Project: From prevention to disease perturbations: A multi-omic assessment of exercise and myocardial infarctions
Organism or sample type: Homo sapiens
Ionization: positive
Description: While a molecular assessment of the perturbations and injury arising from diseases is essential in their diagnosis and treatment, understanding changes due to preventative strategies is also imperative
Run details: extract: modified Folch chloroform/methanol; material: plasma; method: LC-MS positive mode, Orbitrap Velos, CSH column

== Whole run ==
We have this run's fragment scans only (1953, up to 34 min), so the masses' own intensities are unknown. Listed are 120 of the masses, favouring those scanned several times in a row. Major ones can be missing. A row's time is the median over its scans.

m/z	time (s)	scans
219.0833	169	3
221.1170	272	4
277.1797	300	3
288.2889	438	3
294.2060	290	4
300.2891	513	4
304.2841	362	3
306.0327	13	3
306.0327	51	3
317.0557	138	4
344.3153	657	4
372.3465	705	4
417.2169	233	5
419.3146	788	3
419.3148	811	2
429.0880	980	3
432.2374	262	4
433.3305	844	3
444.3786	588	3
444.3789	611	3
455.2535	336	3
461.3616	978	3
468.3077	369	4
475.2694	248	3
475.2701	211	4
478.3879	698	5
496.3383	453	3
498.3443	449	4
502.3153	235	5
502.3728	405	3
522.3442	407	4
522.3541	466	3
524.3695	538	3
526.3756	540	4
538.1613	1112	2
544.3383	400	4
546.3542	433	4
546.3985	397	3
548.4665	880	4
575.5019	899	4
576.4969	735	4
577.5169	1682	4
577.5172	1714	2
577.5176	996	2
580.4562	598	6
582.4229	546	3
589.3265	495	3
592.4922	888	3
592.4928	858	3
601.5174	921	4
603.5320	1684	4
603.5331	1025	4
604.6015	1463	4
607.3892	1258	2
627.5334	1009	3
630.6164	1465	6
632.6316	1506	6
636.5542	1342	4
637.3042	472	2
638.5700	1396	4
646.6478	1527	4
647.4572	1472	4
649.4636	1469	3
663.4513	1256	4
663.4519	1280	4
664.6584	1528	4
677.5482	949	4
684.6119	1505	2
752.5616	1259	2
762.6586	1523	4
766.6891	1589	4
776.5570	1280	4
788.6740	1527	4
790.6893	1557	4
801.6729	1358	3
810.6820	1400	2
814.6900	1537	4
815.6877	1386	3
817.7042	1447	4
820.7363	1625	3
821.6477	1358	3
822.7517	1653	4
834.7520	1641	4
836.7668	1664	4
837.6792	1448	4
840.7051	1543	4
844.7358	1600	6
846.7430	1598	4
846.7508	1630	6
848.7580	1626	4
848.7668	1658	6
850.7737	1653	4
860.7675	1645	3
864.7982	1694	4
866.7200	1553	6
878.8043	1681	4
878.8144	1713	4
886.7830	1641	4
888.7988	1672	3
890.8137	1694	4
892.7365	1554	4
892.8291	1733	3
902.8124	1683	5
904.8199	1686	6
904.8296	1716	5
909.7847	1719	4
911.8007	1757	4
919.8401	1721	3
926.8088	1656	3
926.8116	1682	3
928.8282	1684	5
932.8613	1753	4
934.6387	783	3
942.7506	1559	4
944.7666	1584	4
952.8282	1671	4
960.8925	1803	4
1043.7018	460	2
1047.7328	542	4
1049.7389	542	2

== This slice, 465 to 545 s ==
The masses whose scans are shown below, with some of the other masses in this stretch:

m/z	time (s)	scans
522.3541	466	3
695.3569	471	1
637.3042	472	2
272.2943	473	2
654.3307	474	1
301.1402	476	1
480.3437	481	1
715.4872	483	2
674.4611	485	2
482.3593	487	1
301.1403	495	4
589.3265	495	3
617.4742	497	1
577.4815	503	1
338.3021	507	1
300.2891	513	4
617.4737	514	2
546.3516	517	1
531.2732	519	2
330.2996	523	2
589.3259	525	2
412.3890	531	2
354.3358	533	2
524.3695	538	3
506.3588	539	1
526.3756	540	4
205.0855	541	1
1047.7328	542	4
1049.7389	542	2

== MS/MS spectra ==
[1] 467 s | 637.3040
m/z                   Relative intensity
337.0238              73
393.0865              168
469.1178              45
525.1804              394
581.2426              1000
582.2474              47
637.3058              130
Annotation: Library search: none. Tentative formulas, best first: C27H50NaO15+, score 0.26. Neutral losses: C4H8 to 581.2426.

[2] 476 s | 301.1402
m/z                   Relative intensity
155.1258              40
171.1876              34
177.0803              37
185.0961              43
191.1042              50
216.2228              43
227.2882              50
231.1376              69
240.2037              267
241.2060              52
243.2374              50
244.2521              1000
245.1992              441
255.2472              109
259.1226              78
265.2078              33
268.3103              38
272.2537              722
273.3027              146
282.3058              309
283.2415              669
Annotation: The ion is C16H22NaO4+. This ion alone may not settle the call.

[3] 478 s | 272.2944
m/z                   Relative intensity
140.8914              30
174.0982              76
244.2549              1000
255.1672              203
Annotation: Ion formula probably C17H38NO+. A better scan would help confirm this. Much of the strong signal is not assigned to this ion.

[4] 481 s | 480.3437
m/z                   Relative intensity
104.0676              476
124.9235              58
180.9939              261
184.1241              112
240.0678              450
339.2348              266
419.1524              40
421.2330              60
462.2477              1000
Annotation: Ion formula probably C24H51NO6P+. A better scan would help confirm this.

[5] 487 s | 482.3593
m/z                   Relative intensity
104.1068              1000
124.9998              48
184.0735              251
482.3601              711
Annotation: Probably LPC O-16:0, C24H52NO6P, as [M+H]+. Estimated probability 0.84.

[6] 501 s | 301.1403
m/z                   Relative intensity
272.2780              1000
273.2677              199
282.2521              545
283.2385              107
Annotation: Ion formula probably C16H22NaO4+. Much of the strong signal is not assigned to this ion.

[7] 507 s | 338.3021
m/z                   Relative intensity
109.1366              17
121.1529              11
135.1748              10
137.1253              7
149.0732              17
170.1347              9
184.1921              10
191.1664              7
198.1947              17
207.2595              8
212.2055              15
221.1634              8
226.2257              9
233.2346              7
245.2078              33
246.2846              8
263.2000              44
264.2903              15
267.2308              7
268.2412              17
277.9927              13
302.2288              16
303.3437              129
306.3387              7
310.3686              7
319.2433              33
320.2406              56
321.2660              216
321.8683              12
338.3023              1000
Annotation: Ion formula probably C19H41NNaO2+. This ion alone may not settle the call.

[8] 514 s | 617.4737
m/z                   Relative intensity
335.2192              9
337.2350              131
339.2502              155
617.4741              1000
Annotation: Fragments: 339.2502 C18H36NaO4+, 337.2350 C18H34NaO4+, 335.2192 C18H32NaO4+. Ion formula probably C36H66NaO6+. Estimated probability 0.68.

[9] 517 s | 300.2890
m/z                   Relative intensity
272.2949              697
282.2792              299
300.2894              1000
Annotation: Assigned product ions: 282.2792 C18H36NO+, 272.2949 C17H38NO+. Ion C18H38NO2+, likely [M+H]+ of C18H37NO2; structure open. Estimated probability 0.77.

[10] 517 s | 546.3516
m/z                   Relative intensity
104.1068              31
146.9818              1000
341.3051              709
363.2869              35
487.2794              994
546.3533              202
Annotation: Probably LPC 18:0, C26H54NO7P, as [M+Na]+. Estimated probability 0.74.

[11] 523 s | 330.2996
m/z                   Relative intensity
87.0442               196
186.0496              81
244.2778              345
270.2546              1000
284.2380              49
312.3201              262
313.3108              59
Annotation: Ion formula probably C19H40NO3+. Estimated probability 0.78.

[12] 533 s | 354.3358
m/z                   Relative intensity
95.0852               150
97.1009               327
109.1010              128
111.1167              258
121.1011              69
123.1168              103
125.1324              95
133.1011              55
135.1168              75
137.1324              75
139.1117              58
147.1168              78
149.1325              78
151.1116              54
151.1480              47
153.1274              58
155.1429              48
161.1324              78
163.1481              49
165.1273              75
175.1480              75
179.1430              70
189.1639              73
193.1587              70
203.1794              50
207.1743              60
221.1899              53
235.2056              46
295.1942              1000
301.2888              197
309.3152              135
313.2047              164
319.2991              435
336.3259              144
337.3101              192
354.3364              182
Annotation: The ion is C22H44NO2+. Estimated probability 0.98.

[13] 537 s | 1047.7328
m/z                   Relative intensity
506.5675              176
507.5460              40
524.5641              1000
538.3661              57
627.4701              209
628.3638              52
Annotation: The ion is C52H109N2O14P2+. A better scan would help confirm this. Much of the strong signal is not assigned to this ion.

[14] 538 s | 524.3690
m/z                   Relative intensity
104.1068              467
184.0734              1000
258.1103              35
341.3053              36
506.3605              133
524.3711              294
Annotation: Level 3: LPC 18:0 | C26H54NO7P | [M+H]+.

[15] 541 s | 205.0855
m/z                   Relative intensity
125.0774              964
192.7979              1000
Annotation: Ion formula probably C12H13O3+. A better scan would help confirm this.

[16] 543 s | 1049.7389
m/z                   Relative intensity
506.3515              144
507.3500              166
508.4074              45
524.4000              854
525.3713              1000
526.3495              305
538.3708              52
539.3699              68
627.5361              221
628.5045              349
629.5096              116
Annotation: The ion is C52H109N2O14P2+. What was isolated is the M+2 isotope of that ion.

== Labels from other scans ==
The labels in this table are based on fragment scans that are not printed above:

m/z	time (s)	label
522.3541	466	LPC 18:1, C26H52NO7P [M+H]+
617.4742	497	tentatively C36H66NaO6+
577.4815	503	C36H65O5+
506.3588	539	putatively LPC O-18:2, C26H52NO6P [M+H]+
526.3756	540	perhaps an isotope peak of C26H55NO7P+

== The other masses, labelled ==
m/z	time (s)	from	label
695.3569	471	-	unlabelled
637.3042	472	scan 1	unlabelled
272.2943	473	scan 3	tentatively C17H38NO+ (the spectrum may be mixed)
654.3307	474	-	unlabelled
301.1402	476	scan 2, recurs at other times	probably C16H22NaO4+ (perhaps background, or a peak's tail)
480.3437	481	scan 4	tentatively C24H51NO6P+
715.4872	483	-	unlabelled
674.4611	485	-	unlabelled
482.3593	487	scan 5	likely LPC O-16:0, C24H52NO6P [M+H]+
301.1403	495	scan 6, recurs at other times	tentatively C16H22NaO4+ (the spectrum may be mixed) (perhaps background, or a peak's tail)
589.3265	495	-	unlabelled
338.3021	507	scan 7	tentatively C19H41NNaO2+
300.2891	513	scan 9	probably C18H37NO2 [M+H]+
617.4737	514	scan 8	tentatively C36H66NaO6+
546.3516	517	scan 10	likely LPC 18:0, C26H54NO7P [M+Na]+
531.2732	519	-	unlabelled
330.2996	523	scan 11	tentatively C19H40NO3+
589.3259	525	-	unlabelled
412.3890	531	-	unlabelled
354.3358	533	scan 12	C22H44NO2+
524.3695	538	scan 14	LPC 18:0, C26H54NO7P [M+H]+
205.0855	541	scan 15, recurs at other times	tentatively C12H13O3+ (perhaps background, or a peak's tail)
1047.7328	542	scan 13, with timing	probably [2M+H]+ of the molecule that gives 524.3695 (LPC 18:0)
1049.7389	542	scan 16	perhaps an isotope peak of C52H109N2O14P2+

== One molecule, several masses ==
- At 538 s, 2 masses probably come from one molecule, LPC 18:0 (C26H54NO7P): 524.3695 [M+H]+ and 1047.7328 [2M+H]+.